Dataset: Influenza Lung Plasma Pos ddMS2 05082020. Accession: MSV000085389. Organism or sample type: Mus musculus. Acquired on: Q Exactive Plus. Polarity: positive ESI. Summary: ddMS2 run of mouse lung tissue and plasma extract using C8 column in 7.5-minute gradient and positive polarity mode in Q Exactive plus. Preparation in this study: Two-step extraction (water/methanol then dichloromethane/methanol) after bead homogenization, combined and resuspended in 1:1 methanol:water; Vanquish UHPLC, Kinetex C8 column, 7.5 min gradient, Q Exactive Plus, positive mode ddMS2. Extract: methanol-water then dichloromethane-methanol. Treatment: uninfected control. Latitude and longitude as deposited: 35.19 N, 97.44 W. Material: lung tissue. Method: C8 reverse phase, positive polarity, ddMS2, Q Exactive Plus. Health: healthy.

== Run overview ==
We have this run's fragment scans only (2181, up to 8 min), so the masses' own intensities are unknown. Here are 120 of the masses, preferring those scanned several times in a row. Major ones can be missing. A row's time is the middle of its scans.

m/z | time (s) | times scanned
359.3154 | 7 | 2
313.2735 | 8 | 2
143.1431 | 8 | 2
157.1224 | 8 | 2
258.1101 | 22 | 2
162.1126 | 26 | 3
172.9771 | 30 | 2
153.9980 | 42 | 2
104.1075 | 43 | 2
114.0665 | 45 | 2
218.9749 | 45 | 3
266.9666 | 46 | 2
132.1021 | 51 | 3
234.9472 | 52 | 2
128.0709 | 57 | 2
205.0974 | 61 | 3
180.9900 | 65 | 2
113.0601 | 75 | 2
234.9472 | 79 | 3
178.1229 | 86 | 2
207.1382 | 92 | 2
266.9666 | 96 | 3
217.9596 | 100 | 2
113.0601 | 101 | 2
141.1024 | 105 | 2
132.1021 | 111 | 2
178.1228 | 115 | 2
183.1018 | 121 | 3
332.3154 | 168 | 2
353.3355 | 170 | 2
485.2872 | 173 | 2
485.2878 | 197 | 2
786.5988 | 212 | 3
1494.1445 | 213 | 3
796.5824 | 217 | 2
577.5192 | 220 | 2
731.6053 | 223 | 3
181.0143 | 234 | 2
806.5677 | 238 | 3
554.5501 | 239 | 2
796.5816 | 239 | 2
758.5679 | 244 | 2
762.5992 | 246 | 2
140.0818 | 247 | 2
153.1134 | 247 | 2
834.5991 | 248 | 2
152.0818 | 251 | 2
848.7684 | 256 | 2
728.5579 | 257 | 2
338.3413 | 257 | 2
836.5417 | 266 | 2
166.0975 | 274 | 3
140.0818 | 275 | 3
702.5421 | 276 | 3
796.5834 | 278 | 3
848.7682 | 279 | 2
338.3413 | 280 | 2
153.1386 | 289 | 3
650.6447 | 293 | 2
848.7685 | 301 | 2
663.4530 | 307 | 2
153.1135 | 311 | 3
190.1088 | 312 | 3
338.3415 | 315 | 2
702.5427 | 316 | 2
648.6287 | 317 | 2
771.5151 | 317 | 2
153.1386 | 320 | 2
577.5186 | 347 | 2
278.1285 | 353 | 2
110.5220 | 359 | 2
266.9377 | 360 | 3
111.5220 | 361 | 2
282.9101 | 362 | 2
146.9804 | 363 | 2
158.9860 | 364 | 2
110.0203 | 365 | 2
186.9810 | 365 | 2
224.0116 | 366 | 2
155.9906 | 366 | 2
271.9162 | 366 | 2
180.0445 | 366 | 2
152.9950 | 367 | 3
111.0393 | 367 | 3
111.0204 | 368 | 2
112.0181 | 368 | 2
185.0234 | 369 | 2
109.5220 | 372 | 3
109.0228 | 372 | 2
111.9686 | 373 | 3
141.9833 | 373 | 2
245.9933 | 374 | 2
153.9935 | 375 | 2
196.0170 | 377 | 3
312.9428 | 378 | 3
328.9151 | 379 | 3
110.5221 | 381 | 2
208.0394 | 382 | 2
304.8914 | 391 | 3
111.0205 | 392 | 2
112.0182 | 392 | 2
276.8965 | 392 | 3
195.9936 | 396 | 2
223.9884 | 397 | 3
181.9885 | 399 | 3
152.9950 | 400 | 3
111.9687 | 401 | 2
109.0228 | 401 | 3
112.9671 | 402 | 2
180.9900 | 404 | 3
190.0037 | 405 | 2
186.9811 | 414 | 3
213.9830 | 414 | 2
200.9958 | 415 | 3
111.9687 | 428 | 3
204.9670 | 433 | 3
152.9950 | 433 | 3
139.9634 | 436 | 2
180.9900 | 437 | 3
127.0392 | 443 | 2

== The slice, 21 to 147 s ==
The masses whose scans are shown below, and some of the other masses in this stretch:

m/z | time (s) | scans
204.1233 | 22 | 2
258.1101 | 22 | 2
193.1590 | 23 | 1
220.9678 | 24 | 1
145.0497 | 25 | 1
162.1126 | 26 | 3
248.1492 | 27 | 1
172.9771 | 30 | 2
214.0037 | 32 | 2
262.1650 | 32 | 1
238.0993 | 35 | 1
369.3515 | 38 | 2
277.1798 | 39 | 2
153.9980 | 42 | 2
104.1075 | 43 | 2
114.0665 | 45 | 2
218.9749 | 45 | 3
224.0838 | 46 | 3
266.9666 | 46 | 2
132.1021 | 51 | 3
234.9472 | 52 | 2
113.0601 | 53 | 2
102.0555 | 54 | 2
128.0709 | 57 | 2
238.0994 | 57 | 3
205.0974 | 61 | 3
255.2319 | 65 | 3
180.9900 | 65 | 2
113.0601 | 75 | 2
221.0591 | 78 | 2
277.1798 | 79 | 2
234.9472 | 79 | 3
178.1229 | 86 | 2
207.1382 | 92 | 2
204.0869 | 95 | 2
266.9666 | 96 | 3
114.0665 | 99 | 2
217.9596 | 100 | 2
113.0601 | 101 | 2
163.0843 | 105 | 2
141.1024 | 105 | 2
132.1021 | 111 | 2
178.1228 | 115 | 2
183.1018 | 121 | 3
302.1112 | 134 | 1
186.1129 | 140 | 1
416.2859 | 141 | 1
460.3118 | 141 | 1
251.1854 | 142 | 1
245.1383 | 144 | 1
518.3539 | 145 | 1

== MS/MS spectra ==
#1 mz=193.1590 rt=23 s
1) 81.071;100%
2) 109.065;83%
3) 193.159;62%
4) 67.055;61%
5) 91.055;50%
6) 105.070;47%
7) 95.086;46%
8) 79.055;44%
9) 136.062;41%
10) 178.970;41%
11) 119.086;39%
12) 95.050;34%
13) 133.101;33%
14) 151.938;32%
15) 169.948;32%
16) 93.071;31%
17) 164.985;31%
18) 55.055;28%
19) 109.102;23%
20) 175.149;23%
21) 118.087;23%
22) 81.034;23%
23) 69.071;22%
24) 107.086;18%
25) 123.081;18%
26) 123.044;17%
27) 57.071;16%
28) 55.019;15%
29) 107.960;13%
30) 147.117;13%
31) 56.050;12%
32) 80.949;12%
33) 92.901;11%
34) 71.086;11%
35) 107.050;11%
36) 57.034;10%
Composition C13H21O+; not identified further.
Peak formulas, by exact mass: m/z 55.019 C3H3O+ | m/z 55.055 C4H7+ | m/z 57.034 C3H5O+ | m/z 57.071 C4H9+ | m/z 67.055 C5H7+ | m/z 69.071 C5H9+ | m/z 71.086 C5H11+ | m/z 79.055 C6H7+ | m/z 81.034 C5H5O+ | m/z 81.071 C6H9+ | m/z 91.055 C7H7+ | m/z 93.071 C7H9+ | m/z 95.050 C6H7O+ | m/z 95.086 C7H11+ | m/z 105.070 C8H9+ | m/z 107.050 C7H7O+ | m/z 107.086 C8H11+ | m/z 109.065 C7H9O+ | m/z 109.102 C8H13+ | m/z 119.086 C9H11+ | m/z 123.081 C8H11O+ | m/z 133.101 C10H13+ | m/z 147.117 C11H15+ | m/z 175.149 C13H19+ | m/z 193.159 precursor

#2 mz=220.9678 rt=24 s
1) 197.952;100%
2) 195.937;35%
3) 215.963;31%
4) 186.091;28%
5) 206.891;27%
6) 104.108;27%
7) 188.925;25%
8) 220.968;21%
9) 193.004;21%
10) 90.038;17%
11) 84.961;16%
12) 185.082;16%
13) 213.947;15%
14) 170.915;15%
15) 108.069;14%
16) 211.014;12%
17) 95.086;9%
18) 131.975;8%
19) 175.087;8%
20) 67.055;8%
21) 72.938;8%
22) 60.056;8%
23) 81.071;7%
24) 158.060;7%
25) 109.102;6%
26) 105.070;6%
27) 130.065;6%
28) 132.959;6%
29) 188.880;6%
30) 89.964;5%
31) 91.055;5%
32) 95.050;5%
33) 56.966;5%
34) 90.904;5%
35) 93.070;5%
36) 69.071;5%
No confident formula. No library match.

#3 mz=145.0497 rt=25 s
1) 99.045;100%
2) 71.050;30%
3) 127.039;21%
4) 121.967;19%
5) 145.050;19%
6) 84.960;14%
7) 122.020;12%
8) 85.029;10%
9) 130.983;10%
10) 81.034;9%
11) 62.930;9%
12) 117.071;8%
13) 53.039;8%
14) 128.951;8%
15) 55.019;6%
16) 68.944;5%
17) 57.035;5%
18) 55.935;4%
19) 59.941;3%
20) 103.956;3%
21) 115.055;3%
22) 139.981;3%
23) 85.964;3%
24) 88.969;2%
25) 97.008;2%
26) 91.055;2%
Composition C6H9O4+; not identified further.
Peak formulas, by exact mass: m/z 53.039 C4H5+ | m/z 55.019 C3H3O+ | m/z 57.035 C3H5O+ | m/z 71.050 C4H7O+ | m/z 81.034 C5H5O+ | m/z 85.029 C4H5O2+ | m/z 99.045 C5H7O2+ | m/z 127.039 C6H7O3+ | m/z 145.050 precursor

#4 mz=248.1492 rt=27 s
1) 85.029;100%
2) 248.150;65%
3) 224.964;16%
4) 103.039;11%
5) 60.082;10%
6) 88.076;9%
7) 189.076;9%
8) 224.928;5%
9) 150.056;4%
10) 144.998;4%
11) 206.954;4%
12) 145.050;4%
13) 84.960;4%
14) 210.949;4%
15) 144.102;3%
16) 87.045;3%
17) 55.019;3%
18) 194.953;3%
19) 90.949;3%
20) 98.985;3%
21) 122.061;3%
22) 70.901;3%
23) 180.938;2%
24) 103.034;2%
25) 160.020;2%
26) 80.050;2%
Lipid: CAR 4:0;O (C11H21NO5, [M+H]+).
Peak formulas, by exact mass: m/z 60.082 C3H10N+ | m/z 85.029 C4H5O2+ | m/z 88.076 C4H10NO+ | m/z 103.039 C4H7O3+ | m/z 150.056 C8H8NO2+ | m/z 189.076 C8H13O5+ | m/z 248.150 precursor

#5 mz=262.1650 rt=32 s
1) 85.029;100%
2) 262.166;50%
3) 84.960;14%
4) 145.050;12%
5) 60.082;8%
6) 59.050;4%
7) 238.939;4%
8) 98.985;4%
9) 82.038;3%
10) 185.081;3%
[M+H]+ of CAR 5:0;O, C12H23NO5 (rule-based lipid annotation).
Peak formulas, by exact mass: m/z 59.050 C3H7O+ | m/z 60.082 C3H10N+ | m/z 85.029 C4H5O2+ | m/z 145.050 C6H9O4+ | m/z 262.166 precursor

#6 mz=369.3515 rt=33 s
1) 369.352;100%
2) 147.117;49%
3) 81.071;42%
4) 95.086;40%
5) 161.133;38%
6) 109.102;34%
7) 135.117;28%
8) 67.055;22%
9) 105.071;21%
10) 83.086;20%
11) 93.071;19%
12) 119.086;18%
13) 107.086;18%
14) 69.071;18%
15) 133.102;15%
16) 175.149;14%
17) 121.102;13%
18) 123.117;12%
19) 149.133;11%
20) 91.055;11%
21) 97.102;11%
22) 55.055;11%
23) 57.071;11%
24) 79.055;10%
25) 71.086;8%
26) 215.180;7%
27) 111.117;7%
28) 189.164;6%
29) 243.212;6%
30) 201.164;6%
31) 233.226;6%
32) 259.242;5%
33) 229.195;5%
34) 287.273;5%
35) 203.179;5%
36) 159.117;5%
Composition C27H45+; not identified further. Class: Steroids and steroid derivatives.
Peak formulas, by exact mass: m/z 55.055 C4H7+ | m/z 57.071 C4H9+ | m/z 67.055 C5H7+ | m/z 69.071 C5H9+ | m/z 71.086 C5H11+ | m/z 79.055 C6H7+ | m/z 81.071 C6H9+ | m/z 83.086 C6H11+ | m/z 91.055 C7H7+ | m/z 93.071 C7H9+ | m/z 95.086 C7H11+ | m/z 97.102 C7H13+ | m/z 105.071 C8H9+ | m/z 107.086 C8H11+ | m/z 109.102 C8H13+ | m/z 111.117 C8H15+ | m/z 119.086 C9H11+ | m/z 121.102 C9H13+ | m/z 123.117 C9H15+ | m/z 133.102 C10H13+ | m/z 135.117 C10H15+ | m/z 147.117 C11H15+ | m/z 149.133 C11H17+ | m/z 159.117 C12H15+ | m/z 161.133 C12H17+ | m/z 175.149 C13H19+ | m/z 189.164 C14H21+ | m/z 215.180 C16H23+ | m/z 243.212 C18H27+ | m/z 369.352 precursor

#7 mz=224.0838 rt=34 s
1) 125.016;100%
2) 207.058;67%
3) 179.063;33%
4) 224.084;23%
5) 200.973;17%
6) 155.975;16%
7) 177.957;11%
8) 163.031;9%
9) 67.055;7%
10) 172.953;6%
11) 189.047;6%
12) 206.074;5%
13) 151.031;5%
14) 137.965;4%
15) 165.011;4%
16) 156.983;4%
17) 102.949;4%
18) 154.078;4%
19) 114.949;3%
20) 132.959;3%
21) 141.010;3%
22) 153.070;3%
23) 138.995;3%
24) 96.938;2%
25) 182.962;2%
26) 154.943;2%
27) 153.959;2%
Composition C12H15ClNO+; not identified further. Class: Benzene and substituted derivatives.
Peak formulas, by exact mass: m/z 67.055 C5H7+ | m/z 125.016 C7H6Cl+ | m/z 151.031 C9H8Cl+ | m/z 163.031 C10H8Cl+ | m/z 165.011 C9H6ClO+ | m/z 179.063 C11H12Cl+ | m/z 189.047 C12H10Cl+ | m/z 206.074 C12H13ClN+ | m/z 207.058 C12H12ClO+ | m/z 224.084 precursor

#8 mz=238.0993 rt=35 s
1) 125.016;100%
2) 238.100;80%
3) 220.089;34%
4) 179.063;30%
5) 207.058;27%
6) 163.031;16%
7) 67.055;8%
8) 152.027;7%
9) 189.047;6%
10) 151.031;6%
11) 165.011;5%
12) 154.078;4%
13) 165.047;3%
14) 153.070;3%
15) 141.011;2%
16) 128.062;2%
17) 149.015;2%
Putatively Ketamine (C13H16ClNO, [M+H]+): CNC1(c2ccccc2Cl)CCCCC1=O. Compound class: Benzene and substituted derivatives.
Peak formulas, by exact mass: m/z 67.055 C5H7+ | m/z 125.016 C7H6Cl+ chlorobenzyl | m/z 141.011 C7H6ClO+ | m/z 149.015 C9H6Cl+ | m/z 151.031 C9H8Cl+ | m/z 152.027 C8H7ClN+ | m/z 163.031 C10H8Cl+ | m/z 165.011 C9H6ClO+ | m/z 165.047 C10H10Cl+ | m/z 179.063 C11H12Cl+ | m/z 189.047 C12H10Cl+ | m/z 207.058 C12H12ClO+ | m/z 220.089 C13H15ClN+ | m/z 238.100 precursor

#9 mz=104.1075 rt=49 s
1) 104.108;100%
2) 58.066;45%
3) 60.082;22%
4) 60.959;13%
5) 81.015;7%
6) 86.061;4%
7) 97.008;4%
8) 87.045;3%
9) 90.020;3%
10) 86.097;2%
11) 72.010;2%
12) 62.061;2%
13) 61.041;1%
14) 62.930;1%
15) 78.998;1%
Composition C5H14NO+; not identified further. Class: Organonitrogen compounds.
Peak formulas, by exact mass: m/z 58.066 C3H8N+ | m/z 60.082 C3H10N+ | m/z 86.097 C5H12N+ | m/z 104.108 precursor

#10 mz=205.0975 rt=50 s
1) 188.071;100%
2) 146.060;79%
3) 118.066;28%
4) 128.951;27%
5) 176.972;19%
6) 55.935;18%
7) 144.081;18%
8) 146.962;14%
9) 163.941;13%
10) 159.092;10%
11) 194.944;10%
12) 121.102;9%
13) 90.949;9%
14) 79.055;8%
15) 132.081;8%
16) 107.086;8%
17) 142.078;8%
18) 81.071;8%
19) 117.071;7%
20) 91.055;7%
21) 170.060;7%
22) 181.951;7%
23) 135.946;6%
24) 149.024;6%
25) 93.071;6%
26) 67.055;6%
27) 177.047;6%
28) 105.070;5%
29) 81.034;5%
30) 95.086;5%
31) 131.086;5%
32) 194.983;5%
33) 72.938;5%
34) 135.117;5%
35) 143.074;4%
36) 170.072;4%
C11H12N2O2, [M+H]+: Tryptophan or an isomer (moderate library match). NC(Cc1c[nH]c2ccccc12)C(=O)O The isomer O=C(O)CNCc1c[nH]c2ccccc12 fits about as well. Class: Organoheterocyclic compounds > Indoles and derivatives.
Peak formulas, by exact mass: m/z 91.055 C7H7+ | m/z 118.066 C8H8N+ | m/z 132.081 C9H10N+ | m/z 144.081 C10H10N+ | m/z 146.060 C9H8NO+ | m/z 159.092 C10H11N2+ | m/z 170.060 C11H8NO+ | m/z 188.071 C11H10NO2+

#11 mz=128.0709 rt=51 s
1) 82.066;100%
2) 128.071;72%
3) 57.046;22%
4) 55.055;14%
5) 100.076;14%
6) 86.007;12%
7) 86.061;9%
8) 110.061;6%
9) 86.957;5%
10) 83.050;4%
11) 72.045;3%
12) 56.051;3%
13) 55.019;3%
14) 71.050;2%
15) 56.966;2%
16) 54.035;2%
Composition C6H10NO2+; not identified further.
Peak formulas, by exact mass: m/z 55.055 C4H7+ | m/z 82.066 C5H8N+ | m/z 83.050 C5H7O+ | m/z 86.061 C4H8NO+ | m/z 100.076 C5H10NO+ | m/z 110.061 C6H8NO+ | m/z 128.071 precursor

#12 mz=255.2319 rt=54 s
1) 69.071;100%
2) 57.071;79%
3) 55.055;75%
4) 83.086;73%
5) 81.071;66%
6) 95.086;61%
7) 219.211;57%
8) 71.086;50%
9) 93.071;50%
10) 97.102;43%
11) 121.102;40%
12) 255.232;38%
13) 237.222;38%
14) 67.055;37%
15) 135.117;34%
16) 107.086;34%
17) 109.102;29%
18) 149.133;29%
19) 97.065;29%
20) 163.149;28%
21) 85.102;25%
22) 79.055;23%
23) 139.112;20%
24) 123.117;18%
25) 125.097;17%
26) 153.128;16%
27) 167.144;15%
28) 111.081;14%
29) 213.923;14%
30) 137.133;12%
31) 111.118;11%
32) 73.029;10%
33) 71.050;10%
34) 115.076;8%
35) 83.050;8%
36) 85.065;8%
Composition C16H31O2+; not identified further. Class: Fatty Acyls.
Peak formulas, by exact mass: m/z 55.055 C4H7+ | m/z 57.071 C4H9+ | m/z 67.055 C5H7+ | m/z 69.071 C5H9+ | m/z 71.050 C4H7O+ | m/z 71.086 C5H11+ | m/z 73.029 C3H5O2+ | m/z 79.055 C6H7+ | m/z 81.071 C6H9+ | m/z 83.050 C5H7O+ | m/z 83.086 C6H11+ | m/z 85.065 C5H9O+ | m/z 85.102 C6H13+ | m/z 93.071 C7H9+ | m/z 95.086 C7H11+ | m/z 97.065 C6H9O+ | m/z 97.102 C7H13+ | m/z 107.086 C8H11+ | m/z 109.102 C8H13+ | m/z 111.081 C7H11O+ | m/z 111.118 C8H15+ | m/z 115.076 C6H11O2+ | m/z 121.102 C9H13+ | m/z 123.117 C9H15+ | m/z 125.097 C8H13O+ | m/z 135.117 C10H15+ | m/z 137.133 C10H17+ | m/z 139.112 C9H15O+ | m/z 153.128 C10H17O+ | m/z 167.144 C11H19O+ | m/z 219.211 C16H27+ | m/z 237.222 C16H29O+ | m/z 255.232 precursor

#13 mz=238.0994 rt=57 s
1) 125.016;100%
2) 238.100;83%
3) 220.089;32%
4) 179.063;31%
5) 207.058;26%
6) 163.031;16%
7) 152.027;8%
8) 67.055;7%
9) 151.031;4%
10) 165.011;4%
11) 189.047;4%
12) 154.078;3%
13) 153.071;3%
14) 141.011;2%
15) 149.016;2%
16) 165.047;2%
Level 2: Ketamine | C13H16ClNO | [M+H]+ | CNC1(c2ccccc2Cl)CCCCC1=O. Compound class: Benzenoids > Benzene and substituted derivatives.
Peak formulas, by exact mass: m/z 67.055 C5H7+ | m/z 125.016 C7H6Cl+ chlorobenzyl | m/z 141.011 C7H6ClO+ | m/z 149.016 C9H6Cl+ | m/z 151.031 C9H8Cl+ | m/z 152.027 C8H7ClN+ | m/z 163.031 C10H8Cl+ | m/z 165.011 C9H6ClO+ | m/z 165.047 C10H10Cl+ | m/z 179.063 C11H12Cl+ | m/z 189.047 C12H10Cl+ | m/z 207.058 C12H12ClO+ | m/z 220.089 C13H15ClN+ | m/z 238.100 precursor

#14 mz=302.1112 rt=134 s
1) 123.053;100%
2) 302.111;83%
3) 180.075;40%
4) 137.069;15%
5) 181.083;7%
Candidate ion formulas, none certain: C13H17N3NaO4+ 0.09. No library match.

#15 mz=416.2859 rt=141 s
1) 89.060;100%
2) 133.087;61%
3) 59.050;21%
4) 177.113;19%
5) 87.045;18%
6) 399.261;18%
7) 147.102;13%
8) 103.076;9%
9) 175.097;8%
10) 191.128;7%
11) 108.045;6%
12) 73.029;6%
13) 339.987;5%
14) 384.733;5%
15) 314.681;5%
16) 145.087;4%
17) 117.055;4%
Ion C18H42NO9+, likely [M+NH4]+ of C18H38O9; structure open. Class: Organooxygen compounds.
Peak formulas, by exact mass: m/z 59.050 C3H7O+ | m/z 73.029 C3H5O2+ | m/z 87.045 C4H7O2+ | m/z 89.060 C4H9O2+ | m/z 103.076 C5H11O2+ | m/z 117.055 C5H9O3+ | m/z 133.087 C6H13O3+ | m/z 145.087 C7H13O3+ | m/z 147.102 C7H15O3+ | m/z 175.097 C8H15O4+ | m/z 177.113 C8H17O4+ | m/z 191.128 C9H19O4+ | m/z 399.261 C18H39O9+
Chance of each structure for C18H38O9 [M+NH4]+: CC(O)COC(C)COCCOCCOCCOCCOCCOCCO (in silico), p=0.13 | COCCOCCOCCOCCOCCOCCOCCOCCCO, p=0.05 | COCCOCCOCCOCCOCCOCCOCCOCCOC, p=0.05 | CC(CO)OCC(C)OCCOCCOCCOCCOCCOCCO (in silico), p=0.03 | none of these, p=0.74

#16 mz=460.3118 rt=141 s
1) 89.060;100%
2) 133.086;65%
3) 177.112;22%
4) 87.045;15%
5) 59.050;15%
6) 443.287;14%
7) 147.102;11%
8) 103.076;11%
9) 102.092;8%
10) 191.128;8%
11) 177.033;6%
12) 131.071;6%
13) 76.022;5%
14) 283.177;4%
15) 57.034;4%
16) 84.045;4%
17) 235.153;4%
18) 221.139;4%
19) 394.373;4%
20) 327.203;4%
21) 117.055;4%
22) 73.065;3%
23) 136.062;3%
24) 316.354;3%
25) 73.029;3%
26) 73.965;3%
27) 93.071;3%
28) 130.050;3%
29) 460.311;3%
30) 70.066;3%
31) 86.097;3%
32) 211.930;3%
Ion C20H46NO10+, likely [M+NH4]+ of C20H42O10; structure open. Class: Organooxygen compounds.
Peak formulas, by exact mass: m/z 57.034 C3H5O+ | m/z 59.050 C3H7O+ | m/z 87.045 C4H7O2+ | m/z 89.060 C4H9O2+ | m/z 103.076 C5H11O2+ | m/z 131.071 C6H11O3+ | m/z 133.086 C6H13O3+ | m/z 147.102 C7H15O3+ | m/z 177.112 C8H17O4+ | m/z 191.128 C9H19O4+ | m/z 221.139 C10H21O5+ | m/z 283.177 C12H27O7+ | m/z 443.287 C20H43O10+ | m/z 460.311 precursor
Chance of each structure for C20H42O10 [M+NH4]+: CC(O)COC(C)COCCOCCOCCOCCOCCOCCOCCO (in silico), p=0.09 | CC(CO)OCC(C)OCCOCCOCCOCCOCCOCCOCCO (in silico), p=0.06 | none of these, p=0.85

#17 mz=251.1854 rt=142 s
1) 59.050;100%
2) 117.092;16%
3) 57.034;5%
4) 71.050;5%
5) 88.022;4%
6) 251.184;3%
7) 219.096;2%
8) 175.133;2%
Ion C12H27O5+, likely [M+H]+ of C12H26O5; structure open. Class: Organooxygen compounds.
Peak formulas, by exact mass: m/z 57.034 C3H5O+ | m/z 59.050 C3H7O+ | m/z 71.050 C4H7O+ | m/z 117.092 C6H13O2+ | m/z 251.184 precursor
Chance of each structure for C12H26O5 [M+H]+: Tetrapropylene glycol, CC(O)COC(C)COC(C)COC(C)CO, p=0.32 | CC(O)COC(C)COCC(C)OCC(C)O, p=0.06 | CC(O)COCC(C)OC(C)COCC(C)O, p=0.05 | 3-[3-[3-(3-hydroxypropoxy)propoxy]propoxy]propan-1-ol, OCCCOCCCOCCCOCCCO, p=0.04 | 1-[2-[2-(2-hydroxypropoxy)propoxy]propoxy]propan-2-ol, CC(O)COCC(C)OCC(C)OCC(C)O, p=0.03 | none of these, p=0.50

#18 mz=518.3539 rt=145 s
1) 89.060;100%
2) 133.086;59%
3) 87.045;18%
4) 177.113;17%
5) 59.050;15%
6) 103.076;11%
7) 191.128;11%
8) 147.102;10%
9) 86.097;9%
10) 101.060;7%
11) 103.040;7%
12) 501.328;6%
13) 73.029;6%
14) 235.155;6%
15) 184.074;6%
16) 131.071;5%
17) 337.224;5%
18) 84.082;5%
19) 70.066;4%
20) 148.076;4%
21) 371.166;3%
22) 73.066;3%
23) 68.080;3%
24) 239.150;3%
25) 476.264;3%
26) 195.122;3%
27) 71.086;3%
Ion C23H52NO11+, likely [M+NH4]+ of C23H48O11; structure open. Class: Organooxygen compounds.
Peak formulas, by exact mass: m/z 59.050 C3H7O+ | m/z 73.029 C3H5O2+ | m/z 87.045 C4H7O2+ | m/z 89.060 C4H9O2+ | m/z 101.060 C5H9O2+ | m/z 103.040 C4H7O3+ | m/z 103.076 C5H11O2+ | m/z 131.071 C6H11O3+ | m/z 133.086 C6H13O3+ | m/z 147.102 C7H15O3+ | m/z 177.113 C8H17O4+ | m/z 191.128 C9H19O4+ | m/z 235.155 C11H23O5+ | m/z 501.328 C23H49O11+

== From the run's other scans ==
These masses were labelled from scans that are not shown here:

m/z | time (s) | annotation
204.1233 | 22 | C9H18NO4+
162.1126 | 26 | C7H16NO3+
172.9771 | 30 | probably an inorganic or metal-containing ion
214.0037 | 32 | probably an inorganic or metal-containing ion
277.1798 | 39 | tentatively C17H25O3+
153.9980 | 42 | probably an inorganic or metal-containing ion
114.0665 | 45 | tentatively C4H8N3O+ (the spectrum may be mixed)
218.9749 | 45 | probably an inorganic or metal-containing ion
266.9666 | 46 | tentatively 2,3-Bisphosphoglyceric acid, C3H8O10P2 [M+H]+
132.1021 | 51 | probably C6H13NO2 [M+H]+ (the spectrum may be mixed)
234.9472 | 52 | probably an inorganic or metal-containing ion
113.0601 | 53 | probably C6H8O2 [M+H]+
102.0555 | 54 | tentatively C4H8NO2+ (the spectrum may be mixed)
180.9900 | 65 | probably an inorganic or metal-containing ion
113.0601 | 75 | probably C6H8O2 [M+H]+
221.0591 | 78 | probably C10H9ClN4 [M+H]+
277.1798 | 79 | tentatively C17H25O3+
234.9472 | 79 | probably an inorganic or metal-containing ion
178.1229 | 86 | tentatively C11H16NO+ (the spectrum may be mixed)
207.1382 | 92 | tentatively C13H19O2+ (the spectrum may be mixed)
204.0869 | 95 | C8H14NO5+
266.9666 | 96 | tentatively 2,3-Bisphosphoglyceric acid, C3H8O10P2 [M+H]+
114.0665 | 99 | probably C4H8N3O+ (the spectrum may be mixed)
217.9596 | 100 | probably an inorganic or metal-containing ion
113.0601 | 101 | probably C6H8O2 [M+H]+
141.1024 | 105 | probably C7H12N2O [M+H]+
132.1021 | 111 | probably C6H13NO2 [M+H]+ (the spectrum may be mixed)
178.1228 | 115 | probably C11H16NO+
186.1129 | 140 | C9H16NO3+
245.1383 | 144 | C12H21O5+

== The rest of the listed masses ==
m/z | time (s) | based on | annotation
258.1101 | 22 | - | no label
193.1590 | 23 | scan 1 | C13H21O+
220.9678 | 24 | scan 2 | no label
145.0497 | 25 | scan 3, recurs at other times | C6H9O4+ (perhaps background, or a peak's tail)
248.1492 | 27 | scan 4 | CAR 4:0;O, C11H21NO5 [M+H]+
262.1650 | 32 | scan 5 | CAR 5:0;O, C12H23NO5 [M+H]+
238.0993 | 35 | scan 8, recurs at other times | putatively Ketamine, C13H16ClNO [M+H]+ (perhaps background, or a peak's tail)
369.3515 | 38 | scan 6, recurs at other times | C27H45+ (perhaps background, or a peak's tail)
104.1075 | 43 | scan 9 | C5H14NO+
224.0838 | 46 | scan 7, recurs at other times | C12H15ClNO+ (perhaps background, or a peak's tail)
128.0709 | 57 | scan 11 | C6H10NO2+
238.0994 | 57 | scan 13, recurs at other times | putatively Ketamine, C13H16ClNO [M+H]+ (perhaps background, or a peak's tail)
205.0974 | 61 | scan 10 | tentatively Tryptophan or an isomer, C11H12N2O2 [M+H]+
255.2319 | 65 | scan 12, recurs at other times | C16H31O2+ (perhaps background, or a peak's tail)
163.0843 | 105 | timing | probably [M+Na]+ of the molecule that gives 141.1024 (C7H12N2O)
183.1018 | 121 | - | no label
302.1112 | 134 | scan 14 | no label
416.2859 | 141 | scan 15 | probably C18H38O9 [M+NH4]+
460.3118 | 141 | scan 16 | probably C20H42O10 [M+NH4]+
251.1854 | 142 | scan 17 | probably C12H26O5 [M+H]+
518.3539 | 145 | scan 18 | probably C23H48O11 [M+NH4]+

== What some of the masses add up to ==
- At 105 s, 2 masses probably come from one molecule, C7H12N2O: 141.1024 [M+H]+ and 163.0843 [M+Na]+.